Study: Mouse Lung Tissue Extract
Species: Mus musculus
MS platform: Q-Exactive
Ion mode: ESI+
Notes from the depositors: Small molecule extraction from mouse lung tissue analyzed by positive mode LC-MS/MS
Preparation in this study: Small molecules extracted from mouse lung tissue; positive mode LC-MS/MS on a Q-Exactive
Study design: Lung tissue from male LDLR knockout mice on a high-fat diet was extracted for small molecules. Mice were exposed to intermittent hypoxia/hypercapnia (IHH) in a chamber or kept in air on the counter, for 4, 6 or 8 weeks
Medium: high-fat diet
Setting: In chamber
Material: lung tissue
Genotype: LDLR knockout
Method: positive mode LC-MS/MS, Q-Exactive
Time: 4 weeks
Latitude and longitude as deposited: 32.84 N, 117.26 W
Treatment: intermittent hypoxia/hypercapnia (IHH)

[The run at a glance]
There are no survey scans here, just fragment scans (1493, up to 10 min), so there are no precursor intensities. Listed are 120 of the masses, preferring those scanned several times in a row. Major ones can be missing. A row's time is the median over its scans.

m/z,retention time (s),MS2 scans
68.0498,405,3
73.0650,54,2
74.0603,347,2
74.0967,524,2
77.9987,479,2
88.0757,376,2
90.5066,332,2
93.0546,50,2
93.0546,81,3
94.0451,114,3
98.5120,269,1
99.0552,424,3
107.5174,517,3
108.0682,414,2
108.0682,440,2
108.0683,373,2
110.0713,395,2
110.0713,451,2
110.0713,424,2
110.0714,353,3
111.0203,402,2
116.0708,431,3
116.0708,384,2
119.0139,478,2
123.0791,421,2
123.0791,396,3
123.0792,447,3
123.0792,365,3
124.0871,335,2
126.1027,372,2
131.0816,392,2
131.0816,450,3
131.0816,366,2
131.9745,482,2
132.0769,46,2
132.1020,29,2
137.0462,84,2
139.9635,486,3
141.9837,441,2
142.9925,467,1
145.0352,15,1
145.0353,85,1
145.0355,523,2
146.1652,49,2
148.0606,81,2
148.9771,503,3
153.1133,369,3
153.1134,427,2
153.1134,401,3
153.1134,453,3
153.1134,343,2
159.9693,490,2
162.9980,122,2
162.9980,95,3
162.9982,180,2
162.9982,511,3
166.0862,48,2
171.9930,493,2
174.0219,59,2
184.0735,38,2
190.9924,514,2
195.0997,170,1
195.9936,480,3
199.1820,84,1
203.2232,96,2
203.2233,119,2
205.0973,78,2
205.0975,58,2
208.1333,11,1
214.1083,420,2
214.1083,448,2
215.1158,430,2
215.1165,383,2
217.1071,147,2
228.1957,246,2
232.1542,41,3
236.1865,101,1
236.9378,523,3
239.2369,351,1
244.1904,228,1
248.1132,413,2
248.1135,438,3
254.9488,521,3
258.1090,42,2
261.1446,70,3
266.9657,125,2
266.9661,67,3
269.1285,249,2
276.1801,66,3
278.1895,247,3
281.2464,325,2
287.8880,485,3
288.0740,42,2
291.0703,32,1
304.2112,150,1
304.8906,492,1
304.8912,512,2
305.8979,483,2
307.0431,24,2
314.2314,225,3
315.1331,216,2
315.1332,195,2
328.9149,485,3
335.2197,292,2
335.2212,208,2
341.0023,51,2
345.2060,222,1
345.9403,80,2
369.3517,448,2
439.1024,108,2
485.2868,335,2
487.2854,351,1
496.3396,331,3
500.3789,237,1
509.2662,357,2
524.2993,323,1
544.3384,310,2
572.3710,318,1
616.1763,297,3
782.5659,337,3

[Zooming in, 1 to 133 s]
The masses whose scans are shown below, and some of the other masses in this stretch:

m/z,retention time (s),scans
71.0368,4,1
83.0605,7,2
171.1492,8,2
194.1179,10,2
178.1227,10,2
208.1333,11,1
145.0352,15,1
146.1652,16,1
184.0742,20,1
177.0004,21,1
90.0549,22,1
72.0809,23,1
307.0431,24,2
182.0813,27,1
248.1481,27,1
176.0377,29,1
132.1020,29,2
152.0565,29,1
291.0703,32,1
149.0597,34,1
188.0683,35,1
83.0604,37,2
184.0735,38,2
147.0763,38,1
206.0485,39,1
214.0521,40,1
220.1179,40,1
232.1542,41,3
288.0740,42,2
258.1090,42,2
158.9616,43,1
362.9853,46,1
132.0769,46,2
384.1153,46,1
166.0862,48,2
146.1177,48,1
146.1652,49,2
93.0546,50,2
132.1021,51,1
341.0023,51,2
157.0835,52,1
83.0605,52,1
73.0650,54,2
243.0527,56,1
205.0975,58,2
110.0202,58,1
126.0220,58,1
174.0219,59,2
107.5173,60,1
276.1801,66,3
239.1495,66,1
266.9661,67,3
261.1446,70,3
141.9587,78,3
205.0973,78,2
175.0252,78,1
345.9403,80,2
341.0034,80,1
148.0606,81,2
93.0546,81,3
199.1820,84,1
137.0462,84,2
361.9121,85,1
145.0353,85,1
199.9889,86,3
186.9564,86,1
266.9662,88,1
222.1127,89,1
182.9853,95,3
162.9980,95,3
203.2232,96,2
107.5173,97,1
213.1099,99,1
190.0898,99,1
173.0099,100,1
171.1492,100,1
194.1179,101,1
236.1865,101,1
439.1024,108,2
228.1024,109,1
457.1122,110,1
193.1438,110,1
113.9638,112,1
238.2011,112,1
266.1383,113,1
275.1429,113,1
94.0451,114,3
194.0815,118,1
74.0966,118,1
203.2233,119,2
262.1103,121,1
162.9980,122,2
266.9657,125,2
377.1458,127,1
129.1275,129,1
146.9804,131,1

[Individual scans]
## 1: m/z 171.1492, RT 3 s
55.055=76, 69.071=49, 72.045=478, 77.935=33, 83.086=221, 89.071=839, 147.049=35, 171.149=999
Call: Assigned product ions: 89.071 C3H9N2O+, 83.086 C6H11+, 72.045 C3H6NO+, 55.055 C4H7+. C9H19N2O+; most likely C9H18N2O as [M+H]+. No structure assigned. Confidence 0.90.
Ranked candidates for C9H18N2O [M+H]+: 3-Cyclohexyl-1,1-dimethylurea, CN(C)C(=O)NC1CCCCC1 17%; something else 83%

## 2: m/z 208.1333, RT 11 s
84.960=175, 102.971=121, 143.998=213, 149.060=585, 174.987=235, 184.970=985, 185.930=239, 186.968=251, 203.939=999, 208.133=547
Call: Precursor loses C3H9N to 149.060. Tentative composition C12H18NO2+. Some main peaks are unassigned, so the spectrum may be mixed.

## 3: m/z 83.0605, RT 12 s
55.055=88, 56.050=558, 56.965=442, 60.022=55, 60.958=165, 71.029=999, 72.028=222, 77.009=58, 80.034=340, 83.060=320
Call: Precursor loses HCN to 56.050. Composition C4H7N2+; not identified further. This scan alone may not settle the call. Some main peaks are unassigned, so the spectrum may be mixed.

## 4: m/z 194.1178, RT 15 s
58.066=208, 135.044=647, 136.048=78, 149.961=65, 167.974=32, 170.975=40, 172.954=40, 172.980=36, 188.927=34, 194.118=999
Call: Precursor loses C3H9N to 135.044. Peaks explained: 135.044 C8H7O2+, 58.066 C3H8N+. Tentative composition C11H16NO2+. Confidence 0.66.
Ranked candidates for C11H16NO2 [M]+: (3-carboxyphenyl)methyl-trimethylazanium, C[N+](C)(C)Cc1cccc(C(=O)O)c1 28%; (4-carboxyphenyl)methyl-trimethylazanium, C[N+](C)(C)Cc1ccc(C(=O)O)cc1 5%; something else 67%

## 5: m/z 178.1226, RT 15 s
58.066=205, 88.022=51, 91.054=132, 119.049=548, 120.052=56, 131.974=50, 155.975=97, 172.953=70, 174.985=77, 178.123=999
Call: Precursor loses C3H9N to 119.049. Composition C11H16NO+; not identified further. This scan alone may not settle the call. Confidence 0.97.
Ranked candidates for C11H16NO [M]+: (2-formylphenyl)methyl-trimethylazanium, C[N+](C)(C)Cc1ccccc1C=O 25%; (3-formylphenyl)methyl-trimethylazanium, C[N+](C)(C)Cc1cccc(C=O)c1 20%; trimethyl(phenacyl)azanium, C[N+](C)(C)CC(=O)c1ccccc1 9%; something else 46%

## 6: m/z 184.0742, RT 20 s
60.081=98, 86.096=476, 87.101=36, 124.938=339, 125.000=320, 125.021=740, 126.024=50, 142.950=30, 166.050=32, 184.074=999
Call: Precursor loses C3H9N to 125.000, H3PO4 to 86.096. Peaks explained: 125.000 C2H6O4P+, 86.096 C5H12N+, 60.081 C3H10N+. Tentative composition C5H15NO4P+.

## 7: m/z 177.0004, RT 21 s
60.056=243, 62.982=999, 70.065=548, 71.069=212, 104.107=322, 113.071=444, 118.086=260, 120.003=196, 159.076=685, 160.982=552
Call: Formula: undetermined. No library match.

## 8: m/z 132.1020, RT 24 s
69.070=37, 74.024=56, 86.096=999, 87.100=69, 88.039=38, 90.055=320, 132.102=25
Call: Precursor loses C3H6 to 90.055, CH2O2 to 86.096. Assigned product ions: 90.055 C3H8NO2+, 86.096 C5H12N+, 74.024 C2H4NO2+. [M+H]+ of C6H13NO2; a weak lead is Leucine, CC(C)CC(N)C(=O)O or something close to it. Confidence 0.55. Likely class: Carboxylic acids and derivatives.

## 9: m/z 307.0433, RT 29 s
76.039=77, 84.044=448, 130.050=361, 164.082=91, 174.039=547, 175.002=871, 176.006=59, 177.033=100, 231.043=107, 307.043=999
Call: Reads as inorganic or metal-containing ion. This scan alone may not settle the call. Confidence 0.76.

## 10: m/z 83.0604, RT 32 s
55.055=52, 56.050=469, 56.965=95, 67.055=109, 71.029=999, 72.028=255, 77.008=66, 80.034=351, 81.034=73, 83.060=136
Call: Precursor loses HCN to 56.050. Tentative composition C4H7N2+. The call may need more than this one scan. Some main peaks are unassigned, so the spectrum may be mixed.

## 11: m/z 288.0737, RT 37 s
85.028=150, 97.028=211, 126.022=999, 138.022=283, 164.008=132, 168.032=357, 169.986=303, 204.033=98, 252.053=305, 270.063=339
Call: Precursor loses H2O to 270.063, 2 H2O to 252.053, C6H10O5 to 126.022. C8H18NO8S+; most likely C8H17NO8S as [M+H]+. No structure assigned. This scan alone may not settle the call. Confidence 0.90.
Ranked candidates for C8H17NO8S [M+H]+: O=C(CNCCS(=O)(=O)O)C(O)C(O)C(O)CO 19%; O=CC(NCCS(=O)(=O)O)C(O)C(O)C(O)CO (in silico) 10%; something else 71%

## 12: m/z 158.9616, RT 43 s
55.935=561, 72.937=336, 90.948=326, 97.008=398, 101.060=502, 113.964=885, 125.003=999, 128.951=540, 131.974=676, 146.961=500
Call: Reads as salt cluster ion. Confidence 0.80.

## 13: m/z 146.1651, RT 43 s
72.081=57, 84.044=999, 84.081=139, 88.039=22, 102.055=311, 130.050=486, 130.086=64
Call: Composition C7H20N3+; not identified further. Some main peaks are unassigned, so the spectrum may be mixed.

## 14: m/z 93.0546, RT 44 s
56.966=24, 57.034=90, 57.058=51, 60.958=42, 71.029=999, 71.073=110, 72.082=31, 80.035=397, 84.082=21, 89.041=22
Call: Composition C3H9O3+; not identified further. Some main peaks are unassigned, so the spectrum may be mixed.

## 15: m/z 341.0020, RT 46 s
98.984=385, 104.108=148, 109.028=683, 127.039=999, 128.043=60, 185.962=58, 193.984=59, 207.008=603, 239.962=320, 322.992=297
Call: Precursor loses H2O to 322.992. Fragments: 322.992 C6H13O11P2+, 127.039 C6H7O3+, 109.028 C6H5O2+, 98.984 H4O4P+. C6H15O12P2+; most likely C6H14O12P2 as [M+H]+. No structure assigned. Confidence 0.87. Likely class: Organooxygen compounds.
Ranked candidates for C6H14O12P2 [M+H]+: 1,6-di-O-phosphono-fructose, O=C(COP(=O)(O)O)C(O)C(O)C(O)COP(=O)(O)O 14%; O=P(O)(O)OCC1OC(O)C(O)C(OP(=O)(O)O)C1O 13%; Fosfructose, O=P(O)(O)OCC1OC(O)(COP(=O)(O)O)C(O)C1O 6%; O=C(C(CO)OP(=O)(O)O)C(O)C(O)COP(=O)(O)O 4%; Glucose-1,6-diphosphate, O=P(O)(O)OCC1OC(OP(=O)(O)O)C(O)C(O)C1O 4%; something else 59%

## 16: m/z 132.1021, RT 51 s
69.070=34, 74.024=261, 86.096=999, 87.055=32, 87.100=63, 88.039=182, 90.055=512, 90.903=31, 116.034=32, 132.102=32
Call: Precursor loses C3H6 to 90.055, CH2O2 to 86.096. Fragment formulas: 90.055 C3H8NO2+, 88.039 C3H6NO2+, 86.096 C5H12N+, 74.024 C2H4NO2+. [M+H]+ of C6H13NO2; a weak lead is Leucine, CC(C)CC(N)C(=O)O or something close to it. Confidence 0.56. Likely class: Carboxylic acids and derivatives.

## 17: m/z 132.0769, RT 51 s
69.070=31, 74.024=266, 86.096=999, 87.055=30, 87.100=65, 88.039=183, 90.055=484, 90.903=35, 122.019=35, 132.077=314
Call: Fragments: 90.055 C3H8NO2+, 88.039 C3H6NO2+, 74.024 C2H4NO2+. Composition C4H10N3O2+; not identified further.

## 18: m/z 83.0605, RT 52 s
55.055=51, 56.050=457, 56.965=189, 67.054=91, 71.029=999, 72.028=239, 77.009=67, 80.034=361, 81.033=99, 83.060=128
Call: Precursor loses HCN to 56.050. Tentative composition C4H7N2+. The call may need more than this one scan. Some main peaks are unassigned, so the spectrum may be mixed.

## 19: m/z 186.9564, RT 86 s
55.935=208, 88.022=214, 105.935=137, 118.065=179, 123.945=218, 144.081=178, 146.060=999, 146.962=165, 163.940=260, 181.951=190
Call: Likely iron adduct ion: FeC4H5NO4+. Confidence 0.97.

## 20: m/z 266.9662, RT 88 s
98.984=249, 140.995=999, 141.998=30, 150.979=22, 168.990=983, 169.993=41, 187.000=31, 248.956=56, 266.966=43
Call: Precursor loses H3PO4 to 168.990. Peaks explained: 168.990 C3H6O6P+, 140.995 C2H6O5P+, 98.984 H4O4P+. Likely 2,3-Bisphosphoglyceric acid, O=C(O)C(COP(=O)(O)O)OP(=O)(O)O (C3H8O10P2, [M+H]+). Confidence 0.77. Likely class: Organic phosphonic acids and derivatives.
Ranked candidates for C3H8O10P2 [M+H]+: 2,3-Bisphosphoglyceric acid, O=C(O)C(COP(=O)(O)O)OP(=O)(O)O 77%; 1,3-Bisphosphoglyceric acid, O=C(OP(=O)(O)O)C(O)COP(=O)(O)O 9%; (1,2-dihydroxy-3-oxo-3-phosphonooxypropyl)phosphonic acid, O=C(OP(=O)(O)O)C(O)C(O)P(=O)(O)O 3%; something else 11%

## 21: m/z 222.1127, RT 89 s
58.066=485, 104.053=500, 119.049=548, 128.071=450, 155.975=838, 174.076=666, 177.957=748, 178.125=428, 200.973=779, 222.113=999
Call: Tentative composition C12H16NO3+. This scan alone may not settle the call. Some main peaks are unassigned, so the spectrum may be mixed.

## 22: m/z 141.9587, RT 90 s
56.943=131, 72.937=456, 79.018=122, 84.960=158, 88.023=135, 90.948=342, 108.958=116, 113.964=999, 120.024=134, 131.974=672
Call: Reads as inorganic or metal-containing ion. Confidence 0.80.

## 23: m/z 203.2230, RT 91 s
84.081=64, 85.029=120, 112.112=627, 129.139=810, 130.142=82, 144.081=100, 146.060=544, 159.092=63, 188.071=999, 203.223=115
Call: Peaks explained: 129.139 C7H17N2+, 84.081 C5H10N+. Composition C10H27N4+; not identified further. Some main peaks are unassigned, so the spectrum may be mixed.

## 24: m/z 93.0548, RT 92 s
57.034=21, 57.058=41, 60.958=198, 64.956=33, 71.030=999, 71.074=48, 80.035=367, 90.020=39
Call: Composition C3H9O3+; not identified further. Some main peaks are unassigned, so the spectrum may be mixed.

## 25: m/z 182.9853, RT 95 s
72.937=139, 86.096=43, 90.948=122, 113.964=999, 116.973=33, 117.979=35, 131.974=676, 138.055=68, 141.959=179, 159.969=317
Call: Reads as inorganic or metal-containing ion. Confidence 0.80.

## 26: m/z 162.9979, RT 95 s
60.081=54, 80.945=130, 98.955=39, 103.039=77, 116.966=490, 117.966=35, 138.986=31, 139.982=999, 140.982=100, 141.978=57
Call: Reads as inorganic or metal-containing ion. Confidence 0.80.

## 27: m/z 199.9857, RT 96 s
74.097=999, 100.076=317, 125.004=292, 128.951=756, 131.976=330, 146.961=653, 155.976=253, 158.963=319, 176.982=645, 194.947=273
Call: Reads as inorganic or metal-containing ion. This scan alone may not settle the call. Confidence 0.75.

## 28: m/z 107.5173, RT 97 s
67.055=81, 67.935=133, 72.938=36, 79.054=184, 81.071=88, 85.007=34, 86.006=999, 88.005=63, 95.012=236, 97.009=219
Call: Formula: undetermined. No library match.

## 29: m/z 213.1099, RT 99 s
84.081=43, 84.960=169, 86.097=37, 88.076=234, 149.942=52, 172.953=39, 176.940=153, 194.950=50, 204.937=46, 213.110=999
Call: By mass alone: 88.076 C4H10NO+, 84.081 C5H10N+. Commonly read as 84.081 (lysine or pipecolate immonium), though other structures fit. Formula: undetermined. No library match.

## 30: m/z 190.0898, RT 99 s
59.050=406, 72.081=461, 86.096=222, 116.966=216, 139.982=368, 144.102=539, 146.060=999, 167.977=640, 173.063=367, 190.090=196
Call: Precursor loses NH3 to 173.063. Fragment formulas: 173.063 C8H13O2S+, 144.102 C7H14NO2+, 86.096 C5H12N+, 72.081 C4H10N+, 59.050 C3H7O+. C8H16NO2S+; most likely C8H15NO2S as [M+H]+. No structure assigned. Confidence 0.94. Likely class: Carboxylic acids and derivatives.
Ranked candidates for C8H15NO2S [M+H]+: 2-(2-methylpropyl)-1,3-thiazolidine-4-carboxylic acid, CC(C)CC1NC(C(=O)O)CS1 14%; 2-butyl-1,3-thiazolidine-4-carboxylic acid, CCCCC1NC(C(=O)O)CS1 9%; something else 77%

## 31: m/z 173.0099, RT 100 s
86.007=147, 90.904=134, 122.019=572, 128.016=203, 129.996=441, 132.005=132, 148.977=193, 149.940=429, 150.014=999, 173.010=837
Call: Tentative composition C6H6NO3S+. The selected precursor is its M+1 isotope peak.

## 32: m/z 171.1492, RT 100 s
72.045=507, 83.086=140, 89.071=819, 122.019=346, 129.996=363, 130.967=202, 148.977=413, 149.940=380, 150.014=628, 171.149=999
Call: Assigned product ions: 89.071 C3H9N2O+, 72.045 C3H6NO+. [M+H]+ of C9H18N2O; a weak lead is 3-Cyclohexyl-1,1-dimethylurea, CN(C)C(=O)NC1CCCCC1 or something close to it. Some main peaks are unassigned, so the spectrum may be mixed.

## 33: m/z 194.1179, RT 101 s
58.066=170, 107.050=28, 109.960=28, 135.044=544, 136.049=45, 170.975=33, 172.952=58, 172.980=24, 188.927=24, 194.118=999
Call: Precursor loses C3H9N to 135.044. Fragment formulas: 135.044 C8H7O2+, 58.066 C3H8N+. Tentative composition C11H16NO2+. Confidence 0.66.
Ranked candidates for C11H16NO2 [M]+: (3-carboxyphenyl)methyl-trimethylazanium, C[N+](C)(C)Cc1cccc(C(=O)O)c1 28%; (4-carboxyphenyl)methyl-trimethylazanium, C[N+](C)(C)Cc1ccc(C(=O)O)cc1 5%; something else 67%

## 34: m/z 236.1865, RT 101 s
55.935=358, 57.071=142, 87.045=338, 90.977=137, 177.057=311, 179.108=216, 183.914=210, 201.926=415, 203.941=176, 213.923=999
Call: By mass alone: 57.071 C4H9+. Formula: undetermined. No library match.

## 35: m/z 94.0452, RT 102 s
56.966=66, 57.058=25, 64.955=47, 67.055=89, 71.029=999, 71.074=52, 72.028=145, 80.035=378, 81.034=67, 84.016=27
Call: Formula: undetermined. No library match.

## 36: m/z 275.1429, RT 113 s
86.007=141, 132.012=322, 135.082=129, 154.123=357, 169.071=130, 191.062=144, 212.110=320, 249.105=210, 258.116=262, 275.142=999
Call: Precursor loses NH3 to 258.116. Fragment formulas: 212.110 C11H18NOS+, 154.123 C9H16NO+, 132.012 C4H6NO2S+. C12H23N2O3S+; most likely C12H22N2O3S as [M+H]+. No structure assigned. Confidence 0.78. Likely class: Carboxylic acids and derivatives.
Ranked candidates for C12H22N2O3S [M+H]+: NC(=O)CCCCCCCC1NC(C(=O)O)CS1 (in silico) 13%; something else 87%

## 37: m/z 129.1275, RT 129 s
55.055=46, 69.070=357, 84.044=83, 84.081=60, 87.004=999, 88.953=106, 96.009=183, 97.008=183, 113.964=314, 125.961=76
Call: Assigned ions: 69.070 C5H9+, 55.055 C4H7+. C8H17O+; most likely C8H16O as [M+H]+. No structure assigned. Some main peaks are unassigned, so the spectrum may be mixed.

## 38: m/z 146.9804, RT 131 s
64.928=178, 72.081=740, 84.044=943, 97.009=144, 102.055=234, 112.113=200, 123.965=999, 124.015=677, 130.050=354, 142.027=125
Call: Formula: undetermined. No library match.

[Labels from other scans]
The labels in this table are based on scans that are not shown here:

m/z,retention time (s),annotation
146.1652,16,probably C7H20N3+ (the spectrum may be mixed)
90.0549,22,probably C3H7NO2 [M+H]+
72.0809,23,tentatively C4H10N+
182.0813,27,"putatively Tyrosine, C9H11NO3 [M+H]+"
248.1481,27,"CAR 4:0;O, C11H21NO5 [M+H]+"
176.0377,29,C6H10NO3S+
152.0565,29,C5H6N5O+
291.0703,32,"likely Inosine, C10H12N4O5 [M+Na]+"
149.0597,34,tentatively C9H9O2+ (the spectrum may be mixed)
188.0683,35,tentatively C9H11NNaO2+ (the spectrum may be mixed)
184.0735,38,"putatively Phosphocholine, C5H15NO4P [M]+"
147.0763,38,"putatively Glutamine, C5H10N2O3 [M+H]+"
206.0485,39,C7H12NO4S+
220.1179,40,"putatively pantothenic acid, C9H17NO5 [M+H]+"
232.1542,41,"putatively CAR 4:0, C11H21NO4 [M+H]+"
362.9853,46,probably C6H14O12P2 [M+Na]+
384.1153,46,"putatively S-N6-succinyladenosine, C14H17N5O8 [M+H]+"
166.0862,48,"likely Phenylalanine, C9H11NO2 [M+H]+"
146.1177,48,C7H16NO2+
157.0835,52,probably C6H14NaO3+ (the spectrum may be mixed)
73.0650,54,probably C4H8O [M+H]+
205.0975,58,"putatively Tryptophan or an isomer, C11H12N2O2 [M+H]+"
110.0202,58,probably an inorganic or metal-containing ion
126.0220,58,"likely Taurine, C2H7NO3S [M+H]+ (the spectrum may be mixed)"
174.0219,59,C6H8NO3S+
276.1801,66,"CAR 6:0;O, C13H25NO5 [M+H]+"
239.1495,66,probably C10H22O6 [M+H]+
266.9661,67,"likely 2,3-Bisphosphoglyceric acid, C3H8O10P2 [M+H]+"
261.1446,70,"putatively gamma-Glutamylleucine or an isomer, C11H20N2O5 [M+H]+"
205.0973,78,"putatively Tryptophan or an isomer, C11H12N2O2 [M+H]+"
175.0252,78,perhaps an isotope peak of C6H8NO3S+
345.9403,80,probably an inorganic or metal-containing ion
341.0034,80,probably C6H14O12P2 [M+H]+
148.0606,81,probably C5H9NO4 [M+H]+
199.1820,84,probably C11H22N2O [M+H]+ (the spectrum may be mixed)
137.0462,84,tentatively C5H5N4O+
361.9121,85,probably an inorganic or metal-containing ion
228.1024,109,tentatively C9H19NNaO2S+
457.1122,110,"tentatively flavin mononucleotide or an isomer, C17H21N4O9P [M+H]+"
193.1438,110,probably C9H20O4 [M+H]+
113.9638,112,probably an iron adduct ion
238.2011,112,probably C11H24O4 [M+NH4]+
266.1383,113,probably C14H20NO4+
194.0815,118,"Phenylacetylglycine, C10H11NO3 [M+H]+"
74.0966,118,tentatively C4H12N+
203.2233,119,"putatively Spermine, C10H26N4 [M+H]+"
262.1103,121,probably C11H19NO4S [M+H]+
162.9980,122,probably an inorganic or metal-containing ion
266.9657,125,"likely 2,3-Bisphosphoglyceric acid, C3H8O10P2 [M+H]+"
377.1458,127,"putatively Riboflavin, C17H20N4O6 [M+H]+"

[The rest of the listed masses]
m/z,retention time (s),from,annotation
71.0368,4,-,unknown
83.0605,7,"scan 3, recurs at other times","probably C4H7N2+ (the spectrum may be mixed) (perhaps background, or a peak's tail)"
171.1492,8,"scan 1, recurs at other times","probably C9H18N2O [M+H]+ (perhaps background, or a peak's tail)"
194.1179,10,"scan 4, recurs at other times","tentatively C11H16NO2+ (perhaps background, or a peak's tail)"
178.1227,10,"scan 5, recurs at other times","probably C11H16NO+ (perhaps background, or a peak's tail)"
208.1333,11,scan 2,tentatively C12H18NO2+ (the spectrum may be mixed)
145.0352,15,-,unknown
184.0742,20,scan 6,tentatively C5H15NO4P+
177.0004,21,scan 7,unknown
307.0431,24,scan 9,probably an inorganic or metal-containing ion
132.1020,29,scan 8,"tentatively Leucine or an isomer, C6H13NO2 [M+H]+"
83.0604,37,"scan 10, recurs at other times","tentatively C4H7N2+ (the spectrum may be mixed) (perhaps background, or a peak's tail)"
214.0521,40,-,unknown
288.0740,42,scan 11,probably C8H17NO8S [M+H]+
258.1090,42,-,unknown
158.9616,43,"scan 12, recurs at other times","probably a salt cluster ion (perhaps background, or a peak's tail)"
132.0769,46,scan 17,probably C4H10N3O2+
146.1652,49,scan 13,probably C7H20N3+ (the spectrum may be mixed)
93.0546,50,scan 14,probably C3H9O3+ (the spectrum may be mixed)
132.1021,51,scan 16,"tentatively Leucine or an isomer, C6H13NO2 [M+H]+"
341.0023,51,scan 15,probably C6H14O12P2 [M+H]+
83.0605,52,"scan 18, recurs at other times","tentatively C4H7N2+ (the spectrum may be mixed) (perhaps background, or a peak's tail)"
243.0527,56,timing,probably [M+K]+ of the molecule that gives 205.0975 (putatively Tryptophan or an isomer)
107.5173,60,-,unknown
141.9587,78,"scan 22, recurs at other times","probably an inorganic or metal-containing ion (perhaps background, or a peak's tail)"
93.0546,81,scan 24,probably C3H9O3+ (the spectrum may be mixed)
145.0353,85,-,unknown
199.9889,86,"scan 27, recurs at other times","probably an inorganic or metal-containing ion (perhaps background, or a peak's tail)"
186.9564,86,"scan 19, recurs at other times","probably an iron adduct ion (perhaps background, or a peak's tail)"
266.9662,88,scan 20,"likely 2,3-Bisphosphoglyceric acid, C3H8O10P2 [M+H]+"
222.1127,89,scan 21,tentatively C12H16NO3+ (the spectrum may be mixed)
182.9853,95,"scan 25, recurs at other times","probably an inorganic or metal-containing ion (perhaps background, or a peak's tail)"
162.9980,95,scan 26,probably an inorganic or metal-containing ion
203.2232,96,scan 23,probably C10H27N4+ (the spectrum may be mixed)
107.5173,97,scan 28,unknown
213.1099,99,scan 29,unknown
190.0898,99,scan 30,probably C8H15NO2S [M+H]+
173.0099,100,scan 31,perhaps an isotope peak of C6H6NO3S+
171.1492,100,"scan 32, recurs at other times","tentatively 3-Cyclohexyl-1,1-dimethylurea or an isomer, C9H18N2O [M+H]+ (the spectrum may be mixed) (perhaps background, or a peak's tail)"
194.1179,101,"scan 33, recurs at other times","tentatively C11H16NO2+ (perhaps background, or a peak's tail)"
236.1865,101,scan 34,unknown
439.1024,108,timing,probably [M+H-H2O]+ of the molecule that gives 457.1122 (tentatively flavin mononucleotide or an isomer)
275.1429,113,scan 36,probably C12H22N2O3S [M+H]+
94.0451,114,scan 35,unknown
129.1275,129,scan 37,probably C8H16O [M+H]+ (the spectrum may be mixed)
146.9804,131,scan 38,unknown

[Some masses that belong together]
- At 58 s, 2 masses probably come from one molecule, putatively Tryptophan or an isomer (C11H12N2O2): 205.0975 [M+H]+ and 243.0527 [M+K]+.
- At 110 s, 2 masses probably come from one molecule, tentatively flavin mononucleotide or an isomer (C17H21N4O9P): 457.1122 [M+H]+ and 439.1024 [M+H-H2O]+.